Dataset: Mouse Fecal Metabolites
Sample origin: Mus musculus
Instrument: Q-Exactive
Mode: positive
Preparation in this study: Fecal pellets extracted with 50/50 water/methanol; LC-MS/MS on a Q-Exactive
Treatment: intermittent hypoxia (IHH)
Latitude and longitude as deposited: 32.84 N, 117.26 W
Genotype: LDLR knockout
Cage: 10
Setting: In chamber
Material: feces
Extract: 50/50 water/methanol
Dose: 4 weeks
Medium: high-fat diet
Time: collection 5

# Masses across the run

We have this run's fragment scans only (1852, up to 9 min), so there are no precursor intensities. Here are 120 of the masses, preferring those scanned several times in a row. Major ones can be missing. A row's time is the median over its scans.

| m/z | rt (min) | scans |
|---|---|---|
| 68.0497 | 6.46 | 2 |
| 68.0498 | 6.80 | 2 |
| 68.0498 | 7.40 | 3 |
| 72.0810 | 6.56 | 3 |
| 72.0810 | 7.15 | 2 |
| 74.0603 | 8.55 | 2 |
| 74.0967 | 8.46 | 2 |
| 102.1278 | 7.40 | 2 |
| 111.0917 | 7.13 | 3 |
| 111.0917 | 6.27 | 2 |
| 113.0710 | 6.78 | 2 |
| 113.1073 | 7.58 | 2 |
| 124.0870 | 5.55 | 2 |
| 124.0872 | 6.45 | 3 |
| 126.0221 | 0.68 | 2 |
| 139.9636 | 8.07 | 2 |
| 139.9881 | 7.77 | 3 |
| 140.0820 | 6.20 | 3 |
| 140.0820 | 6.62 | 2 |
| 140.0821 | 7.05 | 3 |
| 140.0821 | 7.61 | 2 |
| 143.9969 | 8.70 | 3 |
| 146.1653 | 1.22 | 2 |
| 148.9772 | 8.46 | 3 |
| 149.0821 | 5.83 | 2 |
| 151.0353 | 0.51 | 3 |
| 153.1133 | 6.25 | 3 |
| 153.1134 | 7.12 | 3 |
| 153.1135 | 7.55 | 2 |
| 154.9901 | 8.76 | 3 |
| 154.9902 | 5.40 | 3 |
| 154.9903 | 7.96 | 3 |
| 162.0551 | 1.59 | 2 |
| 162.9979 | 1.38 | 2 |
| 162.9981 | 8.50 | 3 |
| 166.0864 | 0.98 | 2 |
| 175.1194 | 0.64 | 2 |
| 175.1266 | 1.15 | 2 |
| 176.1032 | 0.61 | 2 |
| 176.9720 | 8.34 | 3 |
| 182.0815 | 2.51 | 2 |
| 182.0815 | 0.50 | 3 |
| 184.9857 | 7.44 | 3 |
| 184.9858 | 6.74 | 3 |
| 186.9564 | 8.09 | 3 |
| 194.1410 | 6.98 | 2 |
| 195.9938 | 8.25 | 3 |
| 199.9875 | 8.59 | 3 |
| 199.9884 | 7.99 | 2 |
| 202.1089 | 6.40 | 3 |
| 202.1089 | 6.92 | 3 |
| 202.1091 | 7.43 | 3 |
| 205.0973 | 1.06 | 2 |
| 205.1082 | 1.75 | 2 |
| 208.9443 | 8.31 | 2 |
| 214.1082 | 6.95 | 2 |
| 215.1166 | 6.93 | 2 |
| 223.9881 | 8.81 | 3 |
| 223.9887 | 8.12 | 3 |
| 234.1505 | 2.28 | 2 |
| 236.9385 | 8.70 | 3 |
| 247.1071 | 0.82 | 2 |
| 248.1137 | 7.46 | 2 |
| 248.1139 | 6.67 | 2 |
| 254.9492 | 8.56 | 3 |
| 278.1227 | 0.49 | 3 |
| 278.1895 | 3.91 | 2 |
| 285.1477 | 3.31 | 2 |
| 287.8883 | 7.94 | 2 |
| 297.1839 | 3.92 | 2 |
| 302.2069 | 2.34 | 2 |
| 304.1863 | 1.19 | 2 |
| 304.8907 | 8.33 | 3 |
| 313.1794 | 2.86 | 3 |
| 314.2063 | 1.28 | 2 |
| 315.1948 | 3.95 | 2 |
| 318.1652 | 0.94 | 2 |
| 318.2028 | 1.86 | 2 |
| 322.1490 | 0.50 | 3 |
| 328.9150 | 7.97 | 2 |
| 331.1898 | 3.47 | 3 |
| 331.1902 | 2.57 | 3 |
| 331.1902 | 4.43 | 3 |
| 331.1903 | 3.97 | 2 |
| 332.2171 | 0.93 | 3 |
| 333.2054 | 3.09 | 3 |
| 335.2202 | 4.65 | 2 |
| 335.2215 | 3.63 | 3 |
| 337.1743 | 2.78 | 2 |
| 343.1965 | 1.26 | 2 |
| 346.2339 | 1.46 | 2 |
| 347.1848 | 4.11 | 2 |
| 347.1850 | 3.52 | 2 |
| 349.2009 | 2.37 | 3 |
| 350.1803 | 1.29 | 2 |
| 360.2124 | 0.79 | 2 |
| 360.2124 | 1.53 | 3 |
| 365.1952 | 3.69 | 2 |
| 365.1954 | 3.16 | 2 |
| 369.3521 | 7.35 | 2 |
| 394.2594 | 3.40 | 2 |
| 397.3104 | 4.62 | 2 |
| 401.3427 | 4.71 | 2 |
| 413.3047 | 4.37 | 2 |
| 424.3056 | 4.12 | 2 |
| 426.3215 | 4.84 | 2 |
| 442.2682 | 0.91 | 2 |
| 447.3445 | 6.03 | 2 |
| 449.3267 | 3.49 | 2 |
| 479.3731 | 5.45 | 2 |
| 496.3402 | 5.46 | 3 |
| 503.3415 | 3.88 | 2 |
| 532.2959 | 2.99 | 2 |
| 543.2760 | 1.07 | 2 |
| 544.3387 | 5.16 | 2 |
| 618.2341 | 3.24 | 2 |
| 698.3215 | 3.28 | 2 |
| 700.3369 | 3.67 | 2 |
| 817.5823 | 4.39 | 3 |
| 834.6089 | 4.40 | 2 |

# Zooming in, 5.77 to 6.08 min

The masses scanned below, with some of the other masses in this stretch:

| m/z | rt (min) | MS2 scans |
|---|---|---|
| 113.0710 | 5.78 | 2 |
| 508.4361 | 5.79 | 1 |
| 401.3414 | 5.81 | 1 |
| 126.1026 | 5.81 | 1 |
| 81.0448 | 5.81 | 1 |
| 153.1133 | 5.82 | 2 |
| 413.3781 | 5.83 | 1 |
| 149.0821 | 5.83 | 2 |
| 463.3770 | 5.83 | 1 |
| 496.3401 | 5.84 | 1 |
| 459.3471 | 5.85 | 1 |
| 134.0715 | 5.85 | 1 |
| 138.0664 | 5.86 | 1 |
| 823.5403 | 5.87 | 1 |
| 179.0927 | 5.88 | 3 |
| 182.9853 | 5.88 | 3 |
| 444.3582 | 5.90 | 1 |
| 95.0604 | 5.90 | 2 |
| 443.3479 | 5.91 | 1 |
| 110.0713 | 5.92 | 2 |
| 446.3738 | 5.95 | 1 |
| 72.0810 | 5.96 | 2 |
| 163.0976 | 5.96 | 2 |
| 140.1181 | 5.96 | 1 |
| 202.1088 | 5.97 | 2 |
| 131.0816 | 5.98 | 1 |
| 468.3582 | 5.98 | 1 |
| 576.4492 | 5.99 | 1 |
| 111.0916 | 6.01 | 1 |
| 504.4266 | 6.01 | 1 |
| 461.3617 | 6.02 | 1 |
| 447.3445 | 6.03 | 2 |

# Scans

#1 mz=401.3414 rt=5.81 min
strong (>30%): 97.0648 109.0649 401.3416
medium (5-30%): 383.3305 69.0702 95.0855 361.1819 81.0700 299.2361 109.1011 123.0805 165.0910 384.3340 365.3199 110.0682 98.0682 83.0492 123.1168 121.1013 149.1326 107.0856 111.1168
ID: Ion C27H45O2+, likely [M+H]+ of C27H44O2; structure open. Estimated probability 0.95.
Possible structures for C27H44O2 [M+H]+ (probability):
CC(C)CC(O)CC(C)C1CCC2C3CCC4=CC(=O)CCC4(C)C3CCC12C 0.23
3-oxocholest-4-en-26-ol, CC(CO)CCCC(C)C1CCC2C3CCC4=CC(=O)CCC4(C)C3CCC12C 0.08
CC(CCCC(C)(C)O)C1CCC2C3CC=C4CC(=O)CCC4(C)C3CCC12C 0.03
none of these 0.66
Annotated peaks:
401.3416 = C27H45O2+ precursor
383.3305 = C27H43O+
365.3199 = C27H41+
299.2361 = C21H31O+
165.0910 = C10H13O2+
149.1326 = C11H17+
123.1168 = C9H15+
123.0805 = C8H11O+
121.1013 = C9H13+
111.1168 = C8H15+
109.1011 = C8H13+
109.0649 = C7H9O+
107.0856 = C8H11+
97.0648 = C6H9O+
95.0855 = C7H11+
83.0492 = C5H7O+
81.0700 = C6H9+
69.0702 = C5H9+

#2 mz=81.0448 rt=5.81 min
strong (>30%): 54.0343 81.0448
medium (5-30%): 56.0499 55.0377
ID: Ion C4H5N2+, likely [M+H]+ of C4H4N2; structure open. Estimated probability 0.98.
Annotated peaks:
81.0448 = C4H5N2+ precursor
54.0343 = C3H4N+

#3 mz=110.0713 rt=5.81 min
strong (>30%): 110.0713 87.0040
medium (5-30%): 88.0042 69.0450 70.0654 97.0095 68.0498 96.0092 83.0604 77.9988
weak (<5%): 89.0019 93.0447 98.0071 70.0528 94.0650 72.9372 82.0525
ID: Composition C5H8N3+; not identified further. This scan alone may not settle the call.

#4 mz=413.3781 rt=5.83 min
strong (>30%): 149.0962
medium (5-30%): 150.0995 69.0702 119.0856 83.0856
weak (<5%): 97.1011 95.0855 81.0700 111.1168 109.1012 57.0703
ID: Ion C29H49O+, likely [M+H]+ of C29H48O; structure open. Estimated probability 0.76.
Possible structures for C29H48O [M+H]+ (probability):
CC(C)=CCCC(C)CCCC(C)CCCC1(C)CCc2c(C)cc(C)c(C)c2O1 (in silico) 0.10
none of these 0.90
Annotated peaks:
149.0962 = C10H13O+
119.0856 = C9H11+
97.1011 = C7H13+
83.0856 = C6H11+
69.0702 = C5H9+

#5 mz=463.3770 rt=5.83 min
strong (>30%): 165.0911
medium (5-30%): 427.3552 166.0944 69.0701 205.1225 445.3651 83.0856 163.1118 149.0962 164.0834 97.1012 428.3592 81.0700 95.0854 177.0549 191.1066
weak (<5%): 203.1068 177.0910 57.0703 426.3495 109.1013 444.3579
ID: Composition C29H51O4+; not identified further. Estimated probability 1.00.
Annotated peaks:
445.3651 = C29H49O3+
427.3552 = C29H47O2+
205.1225 = C13H17O2+
203.1068 = C13H15O2+
191.1066 = C12H15O2+
177.0910 = C11H13O2+
177.0549 = C10H9O3+
165.0911 = C10H13O2+
163.1118 = C11H15O+
149.0962 = C10H13O+
97.1012 = C7H13+
95.0854 = C7H11+
83.0856 = C6H11+
81.0700 = C6H9+
69.0701 = C5H9+
57.0703 = C4H9+

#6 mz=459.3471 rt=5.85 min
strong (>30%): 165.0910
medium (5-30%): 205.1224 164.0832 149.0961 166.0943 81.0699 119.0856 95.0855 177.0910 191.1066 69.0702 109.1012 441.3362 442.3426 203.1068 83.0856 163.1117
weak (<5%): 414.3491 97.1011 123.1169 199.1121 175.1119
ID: Composition C29H47O4+; not identified further. Estimated probability 1.00. Likely class: Prenol lipids.
Annotated peaks:
441.3362 = C29H45O3+
205.1224 = C13H17O2+
203.1068 = C13H15O2+
191.1066 = C12H15O2+
177.0910 = C11H13O2+
165.0910 = C10H13O2+
164.0832 = C10H12O2+•
163.1117 = C11H15O+
149.0961 = C10H13O+
119.0856 = C9H11+
109.1012 = C8H13+
95.0855 = C7H11+
83.0856 = C6H11+
81.0699 = C6H9+
69.0702 = C5H9+

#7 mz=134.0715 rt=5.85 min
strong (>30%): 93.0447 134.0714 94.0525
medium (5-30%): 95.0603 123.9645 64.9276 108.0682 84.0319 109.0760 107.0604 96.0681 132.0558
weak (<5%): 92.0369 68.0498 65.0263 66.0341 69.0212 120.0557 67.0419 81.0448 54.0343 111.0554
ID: Composition C7H8N3+; not identified further. Estimated probability 1.00.
Annotated peaks:
134.0714 = C7H8N3+ precursor
107.0604 = C6H7N2+
95.0603 = C5H7N2+
94.0525 = C5H6N2+•
93.0447 = C5H5N2+
68.0498 = C4H6N+

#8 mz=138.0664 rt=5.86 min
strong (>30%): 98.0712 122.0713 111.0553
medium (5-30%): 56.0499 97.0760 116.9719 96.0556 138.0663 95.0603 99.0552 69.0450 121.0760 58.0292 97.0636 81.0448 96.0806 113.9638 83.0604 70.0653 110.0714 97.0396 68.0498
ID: Ion formula probably C6H8N3O+. Estimated probability 0.74.
Annotated peaks:
138.0663 = C6H8N3O+ precursor
111.0553 = C5H7N2O+
110.0714 = C5H8N3+
99.0552 = C4H7N2O+
97.0396 = C4H5N2O+
96.0556 = C4H6N3+
95.0603 = C5H7N2+
83.0604 = C4H7N2+
81.0448 = C4H5N2+
70.0653 = C4H8N+
69.0450 = C3H5N2+
68.0498 = C4H6N+
58.0292 = C2H4NO+
56.0499 = C3H6N+

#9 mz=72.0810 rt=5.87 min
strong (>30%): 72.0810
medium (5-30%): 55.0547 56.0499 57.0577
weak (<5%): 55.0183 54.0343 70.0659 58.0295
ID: Ion C4H10N+, likely [M+H]+ of C4H9N; structure open. Estimated probability 0.91.
Possible structures for C4H9N [M+H]+ (probability):
Pyrrolidine, C1CCNC1 0.43
3-Buten-1-amine, C=CCCN 0.08
cyclopropyl(methanidyl)azanium, [CH2-][NH2+]C1CC1 0.03
none of these 0.46
Annotated peaks:
72.0810 = C4H10N+ precursor
56.0499 = C3H6N+
55.0547 = C4H7+

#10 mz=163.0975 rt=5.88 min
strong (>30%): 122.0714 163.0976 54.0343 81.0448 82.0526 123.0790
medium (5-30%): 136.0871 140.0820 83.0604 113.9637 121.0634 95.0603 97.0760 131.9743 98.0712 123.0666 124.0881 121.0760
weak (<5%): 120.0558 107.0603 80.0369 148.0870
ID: Composition C8H11N4+; not identified further. Estimated probability 1.00.
Annotated peaks:
163.0976 = C8H11N4+ precursor
136.0871 = C7H10N3+
124.0881 = C6H10N3+
123.0790 = C6H9N3+•
123.0666 = C5H7N4+
122.0714 = C6H8N3+
121.0760 = C7H9N2+
121.0634 = C6H7N3+•
120.0558 = C6H6N3+
107.0603 = C6H7N2+
98.0712 = C4H8N3+
97.0760 = C5H9N2+
95.0603 = C5H7N2+
83.0604 = C4H7N2+
81.0448 = C4H5N2+
54.0343 = C3H4N+

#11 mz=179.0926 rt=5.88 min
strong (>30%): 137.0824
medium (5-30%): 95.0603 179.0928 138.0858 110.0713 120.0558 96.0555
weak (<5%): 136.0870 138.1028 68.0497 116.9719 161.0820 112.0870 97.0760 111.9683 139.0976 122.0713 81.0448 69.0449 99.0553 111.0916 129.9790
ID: Ion C8H11N4O+, likely [M+H]+ of C8H10N4O; structure open. Estimated probability 0.85.
Annotated peaks:
179.0928 = C8H11N4O+ precursor
137.0824 = C6H9N4+
136.0870 = C7H10N3+
120.0558 = C6H6N3+
110.0713 = C5H8N3+
96.0555 = C4H6N3+
95.0603 = C5H7N2+
68.0497 = C4H6N+

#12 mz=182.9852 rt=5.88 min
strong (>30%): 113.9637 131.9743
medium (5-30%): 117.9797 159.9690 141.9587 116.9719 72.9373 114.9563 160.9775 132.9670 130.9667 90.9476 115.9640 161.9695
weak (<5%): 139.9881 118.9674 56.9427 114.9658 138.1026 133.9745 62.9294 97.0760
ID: Reads as inorganic or metal-containing ion. Estimated probability 0.80.

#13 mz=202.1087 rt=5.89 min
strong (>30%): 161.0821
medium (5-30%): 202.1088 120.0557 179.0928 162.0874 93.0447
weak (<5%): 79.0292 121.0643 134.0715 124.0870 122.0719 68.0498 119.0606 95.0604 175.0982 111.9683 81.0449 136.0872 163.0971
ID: Composition C10H12N5+; not identified further. Estimated probability 0.99.
Annotated peaks:
202.1088 = C10H12N5+ precursor
161.0821 = C8H9N4+
120.0557 = C6H6N3+
93.0447 = C5H5N2+
79.0292 = C4H3N2+

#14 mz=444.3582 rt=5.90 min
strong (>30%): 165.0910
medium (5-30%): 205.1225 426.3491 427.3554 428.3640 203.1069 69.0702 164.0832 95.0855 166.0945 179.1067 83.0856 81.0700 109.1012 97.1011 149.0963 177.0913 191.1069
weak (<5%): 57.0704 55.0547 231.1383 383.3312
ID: Composition C29H47O3+; not identified further. Estimated probability 0.94. Likely class: Prenol lipids. The selected precursor is its M+1 isotope peak.

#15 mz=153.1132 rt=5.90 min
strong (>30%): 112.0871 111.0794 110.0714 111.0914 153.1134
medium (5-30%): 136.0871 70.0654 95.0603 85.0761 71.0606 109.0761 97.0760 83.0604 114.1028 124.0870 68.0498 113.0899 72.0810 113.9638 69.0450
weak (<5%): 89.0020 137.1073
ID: Composition C7H13N4+; not identified further. Estimated probability 1.00.
Annotated peaks:
153.1134 = C7H13N4+ precursor
136.0871 = C7H10N3+
124.0870 = C6H10N3+
114.1028 = C5H12N3+
112.0871 = C5H10N3+
111.0914 = C6H11N2+
110.0714 = C5H8N3+
109.0761 = C6H9N2+
97.0760 = C5H9N2+
95.0603 = C5H7N2+
85.0761 = C4H9N2+
83.0604 = C4H7N2+
72.0810 = C4H10N+
71.0606 = C3H7N2+
70.0654 = C4H8N+
69.0450 = C3H5N2+
68.0498 = C4H6N+

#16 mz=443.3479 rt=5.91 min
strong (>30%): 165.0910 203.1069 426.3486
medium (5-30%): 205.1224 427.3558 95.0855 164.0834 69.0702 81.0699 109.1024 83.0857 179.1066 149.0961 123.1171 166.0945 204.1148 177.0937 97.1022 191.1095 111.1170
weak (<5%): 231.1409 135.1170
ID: Fragments with one fitting formula: 123.1171 C9H15+, 111.1170 C8H15+, 97.1022 C7H13+, 95.0855 C7H11+, 83.0857 C6H11+, 81.0699 C6H9+, 69.0702 C5H9+. Formula: undetermined. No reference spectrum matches.

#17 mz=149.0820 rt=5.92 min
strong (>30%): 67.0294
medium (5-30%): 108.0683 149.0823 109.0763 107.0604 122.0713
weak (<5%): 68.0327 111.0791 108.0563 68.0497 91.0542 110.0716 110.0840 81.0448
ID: Composition C7H9N4+; not identified further. Estimated probability 1.00.
Possible structures for C7H8N4 [M+H]+ (probability):
(2,6-dimethylpyrimidin-4-yl)cyanamide, Cc1cc(NC#N)nc(C)n1 0.38
(4,6-Dimethylpyrimidin-2-yl)cyanamide, Cc1cc(C)nc(NC#N)n1 0.12
5,7-dimethyl-[1,2,4]triazolo[1,5-a]pyrimidine, Cc1cc(C)n2ncnc2n1 0.09
none of these 0.41
Annotated peaks:
149.0823 = C7H9N4+ precursor
122.0713 = C6H8N3+
109.0763 = C6H9N2+
108.0683 = C6H8N2+•
107.0604 = C6H7N2+
67.0294 = C3H3N2+

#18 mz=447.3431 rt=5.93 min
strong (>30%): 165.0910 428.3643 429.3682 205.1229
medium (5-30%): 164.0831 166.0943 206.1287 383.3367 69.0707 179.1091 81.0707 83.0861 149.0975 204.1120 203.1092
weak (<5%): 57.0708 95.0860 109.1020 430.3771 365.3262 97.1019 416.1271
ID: Ion formula probably C28H47O4+. This scan alone may not settle the call.

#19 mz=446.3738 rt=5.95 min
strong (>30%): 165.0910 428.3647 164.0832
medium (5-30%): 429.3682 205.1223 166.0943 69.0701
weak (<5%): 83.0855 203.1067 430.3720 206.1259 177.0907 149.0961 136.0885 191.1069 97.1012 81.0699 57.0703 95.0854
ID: C27H48N3O2+ fits the precursor's mass; [M+H]+ of C27H47N3O2. Structure not assigned.
Annotated peaks:
428.3647 = C27H46N3O+
205.1223 = C13H17O2+
165.0910 = C10H13O2+
164.0832 = C10H12O2+•
83.0855 = C6H11+
69.0701 = C5H9+

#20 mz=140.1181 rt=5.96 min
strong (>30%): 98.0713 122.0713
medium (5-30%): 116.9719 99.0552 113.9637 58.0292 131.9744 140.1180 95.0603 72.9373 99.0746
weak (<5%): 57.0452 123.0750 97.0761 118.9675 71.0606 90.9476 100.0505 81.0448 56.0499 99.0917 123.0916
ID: Ion C7H14N3+, likely [M+H]+ of C7H13N3; structure open.

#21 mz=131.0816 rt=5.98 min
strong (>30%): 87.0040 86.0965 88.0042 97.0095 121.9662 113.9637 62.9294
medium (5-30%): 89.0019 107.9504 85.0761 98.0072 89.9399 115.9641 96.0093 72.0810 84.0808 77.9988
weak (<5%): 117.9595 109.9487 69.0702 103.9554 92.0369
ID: Composition C5H11N2O2+; not identified further. This scan alone may not settle the call. Some main peaks are unassigned, so the spectrum may be mixed.

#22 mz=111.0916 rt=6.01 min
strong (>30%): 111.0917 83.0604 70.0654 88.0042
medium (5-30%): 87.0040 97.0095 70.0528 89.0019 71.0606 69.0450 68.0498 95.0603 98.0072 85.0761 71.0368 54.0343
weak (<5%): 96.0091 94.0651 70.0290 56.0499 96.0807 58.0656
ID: Composition C6H11N2+; not identified further. Estimated probability 1.00.
Annotated peaks:
111.0917 = C6H11N2+ precursor
95.0603 = C5H7N2+
94.0651 = C6H8N+
85.0761 = C4H9N2+
83.0604 = C4H7N2+
71.0606 = C3H7N2+
70.0654 = C4H8N+
69.0450 = C3H5N2+
68.0498 = C4H6N+
58.0656 = C3H8N+
56.0499 = C3H6N+
54.0343 = C3H4N+

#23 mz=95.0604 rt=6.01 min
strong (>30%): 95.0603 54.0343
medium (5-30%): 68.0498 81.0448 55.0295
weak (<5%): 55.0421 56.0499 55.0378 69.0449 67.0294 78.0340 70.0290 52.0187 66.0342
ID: Composition C5H7N2+; not identified further. Estimated probability 0.92.
Annotated peaks:
95.0603 = C5H7N2+ precursor
81.0448 = C4H5N2+
69.0449 = C3H5N2+
68.0498 = C4H6N+
56.0499 = C3H6N+
55.0295 = C2H3N2+
54.0343 = C3H4N+

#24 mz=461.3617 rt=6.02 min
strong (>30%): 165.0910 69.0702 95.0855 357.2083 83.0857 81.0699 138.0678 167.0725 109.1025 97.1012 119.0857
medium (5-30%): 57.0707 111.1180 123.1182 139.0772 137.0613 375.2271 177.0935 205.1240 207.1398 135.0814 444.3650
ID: Ion formula probably C29H49O4+. Estimated probability 0.78.
Annotated peaks:
165.0910 = C10H13O2+
138.0678 = C8H10O2+•
135.0814 = C9H11O+
119.0857 = C9H11+
111.1180 = C8H15+
97.1012 = C7H13+
95.0855 = C7H11+
83.0857 = C6H11+
81.0699 = C6H9+
69.0702 = C5H9+
57.0707 = C4H9+

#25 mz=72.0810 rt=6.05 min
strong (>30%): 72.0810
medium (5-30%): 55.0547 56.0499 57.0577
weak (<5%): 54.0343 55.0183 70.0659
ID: Ion C4H10N+, likely [M+H]+ of C4H9N; structure open. Estimated probability 0.91.
Possible structures for C4H9N [M+H]+ (probability):
Pyrrolidine, C1CCNC1 0.26
3-Buten-1-amine, C=CCCN 0.08
cyclopropyl(methanidyl)azanium, [CH2-][NH2+]C1CC1 0.03
none of these 0.63
Annotated peaks:
72.0810 = C4H10N+ precursor
56.0499 = C3H6N+
55.0547 = C4H7+

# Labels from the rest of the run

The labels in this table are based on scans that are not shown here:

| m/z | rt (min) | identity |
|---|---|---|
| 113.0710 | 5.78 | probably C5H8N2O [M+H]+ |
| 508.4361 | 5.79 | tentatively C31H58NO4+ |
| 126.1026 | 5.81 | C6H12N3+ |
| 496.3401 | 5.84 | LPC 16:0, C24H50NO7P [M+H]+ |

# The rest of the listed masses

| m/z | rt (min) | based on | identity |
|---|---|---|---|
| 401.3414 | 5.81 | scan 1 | probably C27H44O2 [M+H]+ |
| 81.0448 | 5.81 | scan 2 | probably C4H4N2 [M+H]+ |
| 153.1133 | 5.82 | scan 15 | C7H13N4+ |
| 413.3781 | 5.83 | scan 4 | probably C29H48O [M+H]+ |
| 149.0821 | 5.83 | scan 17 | C7H9N4+ |
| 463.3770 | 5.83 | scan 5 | C29H51O4+ |
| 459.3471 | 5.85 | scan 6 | C29H47O4+ |
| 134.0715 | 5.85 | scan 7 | C7H8N3+ |
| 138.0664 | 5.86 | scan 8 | tentatively C6H8N3O+ |
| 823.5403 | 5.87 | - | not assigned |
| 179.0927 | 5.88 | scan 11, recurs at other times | probably C8H10N4O [M+H]+ (perhaps background, or a peak's tail) |
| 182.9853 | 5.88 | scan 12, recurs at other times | probably an inorganic or metal-containing ion (perhaps background, or a peak's tail) |
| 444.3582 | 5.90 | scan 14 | perhaps an isotope peak of C29H47O3+ |
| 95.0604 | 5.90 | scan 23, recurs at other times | C5H7N2+ (perhaps background, or a peak's tail) |
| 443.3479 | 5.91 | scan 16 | not assigned |
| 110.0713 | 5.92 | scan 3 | probably C5H8N3+ |
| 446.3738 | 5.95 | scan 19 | probably C27H47N3O2 [M+H]+ |
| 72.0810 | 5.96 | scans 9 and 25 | probably C4H9N [M+H]+ |
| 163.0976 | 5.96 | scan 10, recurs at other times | C8H11N4+ (perhaps background, or a peak's tail) |
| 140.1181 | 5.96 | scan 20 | probably C7H13N3 [M+H]+ |
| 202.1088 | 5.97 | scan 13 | C10H12N5+ |
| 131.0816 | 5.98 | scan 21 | probably C5H11N2O2+ (the spectrum may be mixed) |
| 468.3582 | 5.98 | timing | probably [M+Na]+ of the molecule that gives 446.3738 (C27H47N3O2) |
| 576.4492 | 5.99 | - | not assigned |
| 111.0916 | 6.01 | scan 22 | C6H11N2+ |
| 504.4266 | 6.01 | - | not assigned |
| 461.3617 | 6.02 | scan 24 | tentatively C29H49O4+ |
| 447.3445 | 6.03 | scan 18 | tentatively C28H47O4+ |

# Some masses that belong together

- At 5.95 min, 2 masses probably come from one molecule, C27H47N3O2: 446.3738 [M+H]+ and 468.3582 [M+Na]+.